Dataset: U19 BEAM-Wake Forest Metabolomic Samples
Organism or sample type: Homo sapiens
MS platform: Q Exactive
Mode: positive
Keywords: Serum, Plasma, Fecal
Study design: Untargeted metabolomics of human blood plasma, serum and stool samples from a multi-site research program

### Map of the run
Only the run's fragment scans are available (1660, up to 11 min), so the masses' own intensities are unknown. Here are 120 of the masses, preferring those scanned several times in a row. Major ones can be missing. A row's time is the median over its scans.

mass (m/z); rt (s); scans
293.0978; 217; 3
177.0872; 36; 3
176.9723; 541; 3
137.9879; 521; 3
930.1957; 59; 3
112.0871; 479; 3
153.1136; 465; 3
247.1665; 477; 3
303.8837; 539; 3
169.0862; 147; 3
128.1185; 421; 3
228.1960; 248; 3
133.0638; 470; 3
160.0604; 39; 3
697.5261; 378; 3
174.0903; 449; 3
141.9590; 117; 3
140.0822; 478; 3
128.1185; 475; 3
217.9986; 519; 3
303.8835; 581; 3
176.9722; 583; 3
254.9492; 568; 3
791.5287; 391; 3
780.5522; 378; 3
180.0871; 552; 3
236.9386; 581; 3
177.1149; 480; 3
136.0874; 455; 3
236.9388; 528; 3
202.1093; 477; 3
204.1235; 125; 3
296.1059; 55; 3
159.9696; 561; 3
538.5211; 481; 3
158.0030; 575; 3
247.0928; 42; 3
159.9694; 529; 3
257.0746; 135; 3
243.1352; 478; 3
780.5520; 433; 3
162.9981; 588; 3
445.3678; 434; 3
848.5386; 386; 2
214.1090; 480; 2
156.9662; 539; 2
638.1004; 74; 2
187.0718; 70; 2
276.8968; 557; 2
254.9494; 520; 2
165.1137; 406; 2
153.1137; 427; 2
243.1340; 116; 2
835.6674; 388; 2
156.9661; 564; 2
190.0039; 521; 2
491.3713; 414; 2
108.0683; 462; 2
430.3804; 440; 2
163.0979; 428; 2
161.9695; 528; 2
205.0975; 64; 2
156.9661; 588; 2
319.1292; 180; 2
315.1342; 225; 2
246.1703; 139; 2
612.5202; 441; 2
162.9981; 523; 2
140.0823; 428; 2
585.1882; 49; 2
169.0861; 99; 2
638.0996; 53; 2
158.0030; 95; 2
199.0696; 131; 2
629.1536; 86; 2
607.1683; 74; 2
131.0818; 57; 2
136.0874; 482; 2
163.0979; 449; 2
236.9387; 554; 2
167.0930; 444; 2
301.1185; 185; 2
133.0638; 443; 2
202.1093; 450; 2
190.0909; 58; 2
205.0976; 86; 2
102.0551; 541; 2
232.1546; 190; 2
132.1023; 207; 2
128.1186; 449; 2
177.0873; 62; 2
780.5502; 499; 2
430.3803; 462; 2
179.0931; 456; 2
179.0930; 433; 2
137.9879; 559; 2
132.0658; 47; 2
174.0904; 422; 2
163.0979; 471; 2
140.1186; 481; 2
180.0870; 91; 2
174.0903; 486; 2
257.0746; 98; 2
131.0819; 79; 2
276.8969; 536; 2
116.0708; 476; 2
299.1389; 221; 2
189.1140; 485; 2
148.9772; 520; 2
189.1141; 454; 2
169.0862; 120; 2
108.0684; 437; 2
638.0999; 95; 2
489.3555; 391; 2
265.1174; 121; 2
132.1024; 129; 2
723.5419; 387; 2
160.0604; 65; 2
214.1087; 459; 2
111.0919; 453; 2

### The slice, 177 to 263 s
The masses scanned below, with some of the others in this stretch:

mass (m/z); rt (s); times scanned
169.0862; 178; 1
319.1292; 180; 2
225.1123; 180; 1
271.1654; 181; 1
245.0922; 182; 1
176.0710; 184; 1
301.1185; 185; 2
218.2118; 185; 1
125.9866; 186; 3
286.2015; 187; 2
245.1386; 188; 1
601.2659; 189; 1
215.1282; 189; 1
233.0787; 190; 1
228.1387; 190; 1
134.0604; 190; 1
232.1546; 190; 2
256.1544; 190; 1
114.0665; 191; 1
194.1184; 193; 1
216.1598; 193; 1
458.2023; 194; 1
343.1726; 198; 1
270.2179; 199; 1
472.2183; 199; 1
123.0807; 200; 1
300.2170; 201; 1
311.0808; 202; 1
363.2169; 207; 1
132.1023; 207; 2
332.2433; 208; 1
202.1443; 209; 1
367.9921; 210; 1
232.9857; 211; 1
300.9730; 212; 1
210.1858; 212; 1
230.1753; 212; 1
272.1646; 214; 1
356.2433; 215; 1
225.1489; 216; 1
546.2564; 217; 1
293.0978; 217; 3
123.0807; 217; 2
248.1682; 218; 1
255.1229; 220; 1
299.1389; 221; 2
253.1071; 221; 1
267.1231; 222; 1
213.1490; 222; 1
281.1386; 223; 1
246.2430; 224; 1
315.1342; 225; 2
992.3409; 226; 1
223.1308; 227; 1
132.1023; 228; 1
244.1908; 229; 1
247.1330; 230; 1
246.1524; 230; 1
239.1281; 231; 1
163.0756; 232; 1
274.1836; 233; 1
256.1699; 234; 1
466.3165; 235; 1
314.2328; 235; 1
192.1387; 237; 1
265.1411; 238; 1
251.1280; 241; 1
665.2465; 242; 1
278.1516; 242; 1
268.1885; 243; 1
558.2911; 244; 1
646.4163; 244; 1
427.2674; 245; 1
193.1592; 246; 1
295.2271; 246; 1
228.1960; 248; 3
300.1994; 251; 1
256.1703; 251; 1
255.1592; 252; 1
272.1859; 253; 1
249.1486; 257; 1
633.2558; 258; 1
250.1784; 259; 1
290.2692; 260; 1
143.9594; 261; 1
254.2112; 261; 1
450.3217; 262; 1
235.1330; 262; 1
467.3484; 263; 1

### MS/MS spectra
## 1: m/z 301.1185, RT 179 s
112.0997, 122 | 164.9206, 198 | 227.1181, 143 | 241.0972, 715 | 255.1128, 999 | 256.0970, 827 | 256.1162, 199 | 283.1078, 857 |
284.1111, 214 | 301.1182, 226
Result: Composition C16H17N2O4+; not identified further.
Ranked candidates for C16H16N2O4 [M+H]+: C=CC1=C(C)C(=CC2=NC(=O)C(CCC(=O)O)=C2C)NC1=O, p=0.08; C=CC1=C(C)C(=O)NC1=CC1=C(C)C(=CCC(=O)O)C(=O)N1 (in silico), p=0.06; CCc1cc(=O)n(C)c2c1C(=O)C1=C(NC(O)C=C1C)C2=O, p=0.03; none of these, p=0.83

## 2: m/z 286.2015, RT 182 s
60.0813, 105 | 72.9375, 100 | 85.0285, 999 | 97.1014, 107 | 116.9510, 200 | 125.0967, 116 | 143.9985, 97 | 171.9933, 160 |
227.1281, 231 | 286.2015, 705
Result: Level 3: CAR 8:1 | C15H27NO4 | [M+H]+.

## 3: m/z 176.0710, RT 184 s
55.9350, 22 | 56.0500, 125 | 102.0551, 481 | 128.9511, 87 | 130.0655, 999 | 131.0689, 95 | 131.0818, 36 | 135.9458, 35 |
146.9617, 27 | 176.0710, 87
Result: Likely Indole-3-acetic acid, O=C(O)Cc1c[nH]c2ccccc12 (C10H9NO2, [M+H]+). Class: Indoles and derivatives.
Ranked candidates for C10H9NO2 [M+H]+: Indole-3-acetic acid, O=C(O)Cc1c[nH]c2ccccc12, p=0.82; none of these, p=0.18

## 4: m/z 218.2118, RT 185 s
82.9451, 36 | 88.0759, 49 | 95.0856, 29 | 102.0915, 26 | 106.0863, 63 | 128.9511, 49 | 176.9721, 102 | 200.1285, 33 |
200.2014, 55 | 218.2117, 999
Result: Composition C12H28NO2+; not identified further.

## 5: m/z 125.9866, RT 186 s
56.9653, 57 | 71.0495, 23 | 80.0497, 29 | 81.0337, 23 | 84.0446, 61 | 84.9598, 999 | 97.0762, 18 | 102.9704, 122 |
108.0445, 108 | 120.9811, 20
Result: Likely calcium adduct ion: CaC3H4NO2+.

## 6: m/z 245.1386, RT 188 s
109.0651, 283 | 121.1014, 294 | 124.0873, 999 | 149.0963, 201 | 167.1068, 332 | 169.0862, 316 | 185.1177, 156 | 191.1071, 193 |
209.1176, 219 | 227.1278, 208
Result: Likely formula C12H20O5 ([M+H]+, ion C12H21O5+).

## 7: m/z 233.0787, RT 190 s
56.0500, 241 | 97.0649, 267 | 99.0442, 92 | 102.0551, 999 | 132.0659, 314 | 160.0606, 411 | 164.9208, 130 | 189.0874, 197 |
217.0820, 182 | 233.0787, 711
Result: Composition C11H14NaO4+; not identified further. Another ion of the same compound would help confirm this. Much of the strong signal is not assigned to this ion.

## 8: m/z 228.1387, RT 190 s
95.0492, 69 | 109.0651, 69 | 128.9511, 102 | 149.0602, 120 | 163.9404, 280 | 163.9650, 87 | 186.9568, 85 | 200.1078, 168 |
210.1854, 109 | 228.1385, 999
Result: Mass differences fit C2H4 to 200.1078. Fragments with one fitting formula: 109.0651 C7H9O+, 95.0492 C6H7O+.

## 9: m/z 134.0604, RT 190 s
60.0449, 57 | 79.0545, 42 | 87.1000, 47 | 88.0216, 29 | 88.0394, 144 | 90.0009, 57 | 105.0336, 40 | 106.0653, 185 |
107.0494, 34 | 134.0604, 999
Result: Likely formula C8H7NO ([M+H]+, ion C8H8NO+).

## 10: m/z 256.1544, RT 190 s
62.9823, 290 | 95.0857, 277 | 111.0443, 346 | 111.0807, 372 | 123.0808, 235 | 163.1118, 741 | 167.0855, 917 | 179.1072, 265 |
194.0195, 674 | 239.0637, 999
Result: Likely formula C13H18O4 ([M+NH4]+, ion C13H22NO4+). Class: Benzene and substituted derivatives. A better scan would help confirm this.
Ranked candidates for C13H18O4 [M+NH4]+: 2-(2-ethoxyethoxy)ethyl benzoate, CCOCCOCCOC(=O)c1ccccc1, p=0.20; none of these, p=0.80

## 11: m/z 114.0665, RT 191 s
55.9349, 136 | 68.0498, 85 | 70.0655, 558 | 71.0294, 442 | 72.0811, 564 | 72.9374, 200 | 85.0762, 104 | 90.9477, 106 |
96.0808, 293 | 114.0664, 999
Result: Tentative composition C4H8N3O+.

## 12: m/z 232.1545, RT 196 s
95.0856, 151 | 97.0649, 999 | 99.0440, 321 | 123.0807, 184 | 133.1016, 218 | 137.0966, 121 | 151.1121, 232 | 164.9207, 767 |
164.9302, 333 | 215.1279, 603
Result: Likely formula C11H18O4 ([M+NH4]+, ion C11H22NO4+).

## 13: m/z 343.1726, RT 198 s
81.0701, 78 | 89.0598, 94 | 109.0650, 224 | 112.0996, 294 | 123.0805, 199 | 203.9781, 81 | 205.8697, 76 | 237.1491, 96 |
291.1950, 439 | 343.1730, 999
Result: Fragments with one fitting formula: 123.0805 C8H11O+, 109.0650 C7H9O+, 89.0598 C4H9O2+, 81.0701 C6H9+.

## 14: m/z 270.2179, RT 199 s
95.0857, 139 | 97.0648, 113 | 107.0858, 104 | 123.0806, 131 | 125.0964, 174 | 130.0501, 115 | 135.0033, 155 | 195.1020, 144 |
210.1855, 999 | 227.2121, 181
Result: Tentative composition C14H28N3O2+.

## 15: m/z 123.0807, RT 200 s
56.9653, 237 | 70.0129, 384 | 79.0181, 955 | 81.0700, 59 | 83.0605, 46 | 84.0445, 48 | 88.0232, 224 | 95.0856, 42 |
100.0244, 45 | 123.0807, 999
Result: Likely formula C8H10O ([M+H]+, ion C8H11O+).

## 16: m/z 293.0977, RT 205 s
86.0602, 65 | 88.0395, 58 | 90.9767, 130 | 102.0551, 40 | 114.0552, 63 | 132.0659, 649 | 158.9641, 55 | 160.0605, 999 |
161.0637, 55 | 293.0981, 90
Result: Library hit: EDTA; C10H16N2O8; [M+H]+; O=C(O)CN(CCN(CC(=O)O)CC(=O)O)CC(=O)O. (Organic acids and derivatives > Carboxylic acids and derivatives)

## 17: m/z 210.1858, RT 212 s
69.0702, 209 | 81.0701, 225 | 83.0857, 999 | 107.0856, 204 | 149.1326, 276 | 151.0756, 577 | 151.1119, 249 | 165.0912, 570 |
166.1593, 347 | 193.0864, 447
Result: Tentative composition C13H24NO+.

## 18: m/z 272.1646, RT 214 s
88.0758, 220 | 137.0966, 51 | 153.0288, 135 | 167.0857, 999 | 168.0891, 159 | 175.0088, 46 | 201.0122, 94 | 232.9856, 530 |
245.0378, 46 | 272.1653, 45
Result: Composition C17H22NO2+; not identified further. Class: Benzene and substituted derivatives.

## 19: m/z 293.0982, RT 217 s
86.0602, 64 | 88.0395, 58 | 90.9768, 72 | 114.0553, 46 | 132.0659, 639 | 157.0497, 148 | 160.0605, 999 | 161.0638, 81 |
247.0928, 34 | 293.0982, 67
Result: Neutral formula C10H16N2O8 ([M+H]+); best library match EDTA, SMILES C(CN(CC(=O)O)CC(=O)O)N(CC(=O)O)CC(=O)O. Belongs to Carboxylic acids and derivatives.

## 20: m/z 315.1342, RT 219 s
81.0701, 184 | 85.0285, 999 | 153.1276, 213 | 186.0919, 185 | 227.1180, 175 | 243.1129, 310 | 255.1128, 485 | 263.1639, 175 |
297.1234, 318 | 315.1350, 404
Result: Likely formula C17H18N2O4 ([M+H]+, ion C17H19N2O4+).
Ranked candidates for C17H18N2O4 [M+H]+: C=CC1=C(C)C(=O)NC1=Cc1[nH]c(C=O)c(CCC(=O)O)c1C, p=0.10; C=CC1=C(C)C(=Cc2[nH]c(C=O)c(CCC(=O)O)c2C)NC1=O, p=0.09; DMCM, CCc1c(C(=O)OC)ncc2[nH]c3cc(OC)c(OC)cc3c12, p=0.04; none of these, p=0.77

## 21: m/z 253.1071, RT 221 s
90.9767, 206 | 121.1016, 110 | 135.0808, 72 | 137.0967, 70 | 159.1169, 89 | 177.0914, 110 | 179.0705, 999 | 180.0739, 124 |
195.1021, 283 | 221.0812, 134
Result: Likely formula C13H16O5 ([M+H]+, ion C13H17O5+).

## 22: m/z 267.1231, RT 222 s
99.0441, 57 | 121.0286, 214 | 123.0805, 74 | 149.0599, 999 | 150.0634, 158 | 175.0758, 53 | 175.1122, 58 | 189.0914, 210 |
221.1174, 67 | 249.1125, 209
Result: Composition C14H19O5+; not identified further. Class: Organooxygen compounds.

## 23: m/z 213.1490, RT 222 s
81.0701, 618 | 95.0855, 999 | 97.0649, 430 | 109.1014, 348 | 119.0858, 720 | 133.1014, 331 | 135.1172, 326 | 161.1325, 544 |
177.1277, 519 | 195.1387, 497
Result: Composition C12H21O3+; not identified further.

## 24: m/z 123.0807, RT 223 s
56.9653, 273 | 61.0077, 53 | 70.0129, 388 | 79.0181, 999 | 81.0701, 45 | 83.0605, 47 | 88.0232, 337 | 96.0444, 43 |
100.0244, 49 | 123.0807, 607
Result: Likely formula C8H10O ([M+H]+, ion C8H11O+).

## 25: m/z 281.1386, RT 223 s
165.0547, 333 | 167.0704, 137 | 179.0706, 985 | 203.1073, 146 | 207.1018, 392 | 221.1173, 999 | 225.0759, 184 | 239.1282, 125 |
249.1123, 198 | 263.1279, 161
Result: Composition C15H21O5+; not identified further.

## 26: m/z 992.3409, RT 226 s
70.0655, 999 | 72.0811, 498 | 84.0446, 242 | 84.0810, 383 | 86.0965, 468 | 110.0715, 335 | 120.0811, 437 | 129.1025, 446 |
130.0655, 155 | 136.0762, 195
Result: Fragments with one fitting formula: 129.1025 C6H13N2O+, 120.0811 C8H10N+, 86.0965 C5H12N+, 72.0811 C4H10N+, 70.0655 C4H8N+.

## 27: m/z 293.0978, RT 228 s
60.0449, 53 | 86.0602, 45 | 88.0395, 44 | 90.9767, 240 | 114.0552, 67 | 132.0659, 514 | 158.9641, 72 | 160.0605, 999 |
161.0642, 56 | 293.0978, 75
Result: Neutral formula C10H16N2O8 ([M+H]+); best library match EDTA, SMILES O=C(O)CN(CCN(CC(=O)O)CC(=O)O)CC(=O)O. Compound class: Carboxylic acids and derivatives.

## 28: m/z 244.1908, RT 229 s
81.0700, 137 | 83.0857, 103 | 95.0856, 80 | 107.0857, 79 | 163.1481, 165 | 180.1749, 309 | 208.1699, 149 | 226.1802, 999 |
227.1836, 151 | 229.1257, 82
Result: Likely formula C13H25NO3 ([M+H]+, ion C13H26NO3+). Class: Fatty Acyls.
Ranked candidates for C13H25NO3 [M+H]+: 13-amino-13-oxotridecanoic acid, NC(=O)CCCCCCCCCCCC(=O)O (in silico), p=0.21; none of these, p=0.79

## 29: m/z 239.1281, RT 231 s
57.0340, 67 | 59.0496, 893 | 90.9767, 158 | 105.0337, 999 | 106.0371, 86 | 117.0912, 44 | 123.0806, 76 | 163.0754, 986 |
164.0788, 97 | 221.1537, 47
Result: Likely formula C13H18O4 ([M+H]+, ion C13H19O4+).
Ranked candidates for C13H18O4 [M+H]+: 2-[2-(2-methoxyethoxy)ethoxy]-1-phenylethanone, COCCOCCOCC(=O)c1ccccc1, p=0.14; 1-(2-hydroxypropoxy)propan-2-yl benzoate, CC(O)COCC(C)OC(=O)c1ccccc1, p=0.09; none of these, p=0.77

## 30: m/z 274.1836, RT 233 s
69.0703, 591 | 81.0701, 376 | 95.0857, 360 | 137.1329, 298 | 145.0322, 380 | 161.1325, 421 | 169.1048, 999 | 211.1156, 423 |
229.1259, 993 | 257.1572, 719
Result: Composition C14H28NO2S+; not identified further.

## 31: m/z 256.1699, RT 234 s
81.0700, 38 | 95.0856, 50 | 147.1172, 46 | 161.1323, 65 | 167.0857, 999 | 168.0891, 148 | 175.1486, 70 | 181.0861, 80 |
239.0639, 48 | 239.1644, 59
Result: Composition C17H22NO+; not identified further. Class: Benzene and substituted derivatives.

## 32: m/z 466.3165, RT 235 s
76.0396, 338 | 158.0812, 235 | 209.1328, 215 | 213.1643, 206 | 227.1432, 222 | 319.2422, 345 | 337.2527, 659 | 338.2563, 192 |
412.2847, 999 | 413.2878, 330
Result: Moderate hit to glycocholic acid, CC12CCC(O)CC1CC(O)C1C2CC(O)C2(C)C(C(C)CCC(O)=NCC(=O)O)CCC12; C26H43NO6 as [M+H]+. The formula is firmer than the structure. Compound class: Lipids and lipid-like molecules / Steroids and steroid derivatives.

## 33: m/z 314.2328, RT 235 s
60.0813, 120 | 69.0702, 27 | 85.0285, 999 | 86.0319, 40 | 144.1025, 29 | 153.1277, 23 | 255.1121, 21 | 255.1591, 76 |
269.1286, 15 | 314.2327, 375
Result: CAR 10:1, C17H31NO4, [M+H]+; acylcarnitine by its class-specific fragments.

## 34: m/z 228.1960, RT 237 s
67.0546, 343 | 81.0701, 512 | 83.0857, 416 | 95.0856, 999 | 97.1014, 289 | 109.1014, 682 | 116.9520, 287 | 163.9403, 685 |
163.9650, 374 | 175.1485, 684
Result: Composition C13H26NO2+; not identified further.

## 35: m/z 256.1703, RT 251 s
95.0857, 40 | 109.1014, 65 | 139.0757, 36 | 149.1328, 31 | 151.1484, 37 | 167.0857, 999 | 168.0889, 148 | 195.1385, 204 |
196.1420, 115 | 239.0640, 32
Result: Composition C17H22NO+; not identified further. Class: Benzene and substituted derivatives.
Ranked candidates for C17H18O [M+NH4]+: 3-methyl-4,4-diphenylbutan-2-one, CC(=O)C(C)C(c1ccccc1)c1ccccc1, p=0.11; 1,1-diphenylpentan-3-one, CCC(=O)CC(c1ccccc1)c1ccccc1, p=0.09; none of these, p=0.80

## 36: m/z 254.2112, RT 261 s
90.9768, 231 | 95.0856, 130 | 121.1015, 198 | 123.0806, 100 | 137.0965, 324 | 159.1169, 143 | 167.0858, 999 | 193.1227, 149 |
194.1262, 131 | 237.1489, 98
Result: Tentative composition C15H28NO2+. A better scan would help confirm this. Much of the strong signal is not assigned to this ion.

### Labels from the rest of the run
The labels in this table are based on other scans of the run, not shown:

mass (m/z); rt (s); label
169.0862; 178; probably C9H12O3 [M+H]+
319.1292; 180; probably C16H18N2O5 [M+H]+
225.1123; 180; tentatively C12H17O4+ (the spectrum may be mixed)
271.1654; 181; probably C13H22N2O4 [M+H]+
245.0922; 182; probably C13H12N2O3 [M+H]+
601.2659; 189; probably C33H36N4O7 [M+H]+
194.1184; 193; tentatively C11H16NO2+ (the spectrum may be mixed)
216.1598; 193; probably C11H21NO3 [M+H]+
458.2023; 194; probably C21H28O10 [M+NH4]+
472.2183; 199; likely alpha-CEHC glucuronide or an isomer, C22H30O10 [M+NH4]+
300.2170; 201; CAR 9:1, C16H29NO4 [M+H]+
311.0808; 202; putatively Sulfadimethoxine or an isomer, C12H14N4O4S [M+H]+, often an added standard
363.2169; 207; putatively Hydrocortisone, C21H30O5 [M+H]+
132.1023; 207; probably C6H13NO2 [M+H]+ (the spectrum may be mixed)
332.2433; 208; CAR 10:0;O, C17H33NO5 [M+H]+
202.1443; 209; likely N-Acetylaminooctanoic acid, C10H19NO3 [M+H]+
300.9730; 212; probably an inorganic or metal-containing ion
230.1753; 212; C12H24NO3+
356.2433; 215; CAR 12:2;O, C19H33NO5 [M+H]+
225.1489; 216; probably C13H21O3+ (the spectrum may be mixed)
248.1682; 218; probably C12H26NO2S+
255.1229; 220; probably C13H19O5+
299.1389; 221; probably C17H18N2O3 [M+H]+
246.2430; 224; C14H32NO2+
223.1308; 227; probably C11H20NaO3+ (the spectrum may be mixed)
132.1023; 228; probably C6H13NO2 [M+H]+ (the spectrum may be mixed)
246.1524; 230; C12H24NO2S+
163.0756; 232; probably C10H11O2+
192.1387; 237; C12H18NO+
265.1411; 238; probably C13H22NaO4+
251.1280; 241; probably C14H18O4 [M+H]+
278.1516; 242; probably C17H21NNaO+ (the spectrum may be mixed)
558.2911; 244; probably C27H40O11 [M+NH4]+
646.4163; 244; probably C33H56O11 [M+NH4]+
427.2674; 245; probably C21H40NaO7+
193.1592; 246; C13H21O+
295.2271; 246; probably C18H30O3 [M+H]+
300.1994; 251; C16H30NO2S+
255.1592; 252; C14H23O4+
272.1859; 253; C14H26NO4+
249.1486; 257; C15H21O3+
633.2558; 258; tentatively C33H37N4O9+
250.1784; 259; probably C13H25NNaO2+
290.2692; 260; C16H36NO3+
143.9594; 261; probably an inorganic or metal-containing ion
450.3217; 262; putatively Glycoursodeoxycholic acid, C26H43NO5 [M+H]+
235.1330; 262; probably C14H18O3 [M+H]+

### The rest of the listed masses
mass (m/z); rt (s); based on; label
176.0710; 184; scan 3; likely Indole-3-acetic acid, C10H9NO2 [M+H]+
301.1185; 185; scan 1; C16H17N2O4+
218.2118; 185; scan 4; probably C12H28NO2+
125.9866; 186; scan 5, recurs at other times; probably a calcium adduct ion (perhaps background, or a peak's tail)
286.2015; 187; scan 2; CAR 8:1, C15H27NO4 [M+H]+
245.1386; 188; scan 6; probably C12H20O5 [M+H]+
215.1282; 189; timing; probably [M+H]+ of the molecule that gives 232.1546 (C11H18O4)
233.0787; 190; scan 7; probably C11H14NaO4+ (the spectrum may be mixed)
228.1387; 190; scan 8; not assigned
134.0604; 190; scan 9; probably C8H7NO [M+H]+
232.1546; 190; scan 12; probably C11H18O4 [M+NH4]+
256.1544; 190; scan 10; probably C13H18O4 [M+NH4]+
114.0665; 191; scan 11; tentatively C4H8N3O+
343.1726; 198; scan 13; not assigned
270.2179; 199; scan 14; tentatively C14H28N3O2+
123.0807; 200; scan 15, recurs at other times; probably C8H10O [M+H]+ (perhaps background, or a peak's tail)
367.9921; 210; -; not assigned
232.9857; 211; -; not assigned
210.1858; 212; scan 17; tentatively C13H24NO+
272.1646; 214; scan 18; C17H22NO2+
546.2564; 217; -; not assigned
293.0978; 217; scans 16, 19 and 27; putatively EDTA, C10H16N2O8 [M+H]+, usually a lab contaminant
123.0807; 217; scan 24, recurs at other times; probably C8H10O [M+H]+ (perhaps background, or a peak's tail)
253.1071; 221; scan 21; probably C13H16O5 [M+H]+
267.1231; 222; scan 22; C14H19O5+
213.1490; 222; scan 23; C12H21O3+
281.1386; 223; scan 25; C15H21O5+
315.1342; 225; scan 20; probably C17H18N2O4 [M+H]+
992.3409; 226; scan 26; not assigned
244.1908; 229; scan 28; probably C13H25NO3 [M+H]+
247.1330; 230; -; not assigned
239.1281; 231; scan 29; probably C13H18O4 [M+H]+
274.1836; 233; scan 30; C14H28NO2S+
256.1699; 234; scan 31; C17H22NO+
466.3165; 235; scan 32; tentatively glycocholic acid or an isomer, C26H43NO6 [M+H]+
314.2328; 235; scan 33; CAR 10:1, C17H31NO4 [M+H]+
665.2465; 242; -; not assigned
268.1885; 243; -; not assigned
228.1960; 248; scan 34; C13H26NO2+
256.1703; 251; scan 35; C17H22NO+
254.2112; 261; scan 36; tentatively C15H28NO2+ (the spectrum may be mixed)
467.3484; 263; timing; probably [M+NH4]+ of the molecule that gives 450.3217 (putatively Glycoursodeoxycholic acid)

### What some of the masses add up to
- At 190 s, 2 masses probably come from one molecule, C11H18O4: 232.1546 [M+NH4]+ and 215.1282 [M+H]+.
- At 262 s, 2 masses probably come from one molecule, putatively Glycoursodeoxycholic acid (C26H43NO5): 450.3217 [M+H]+ and 467.3484 [M+NH4]+.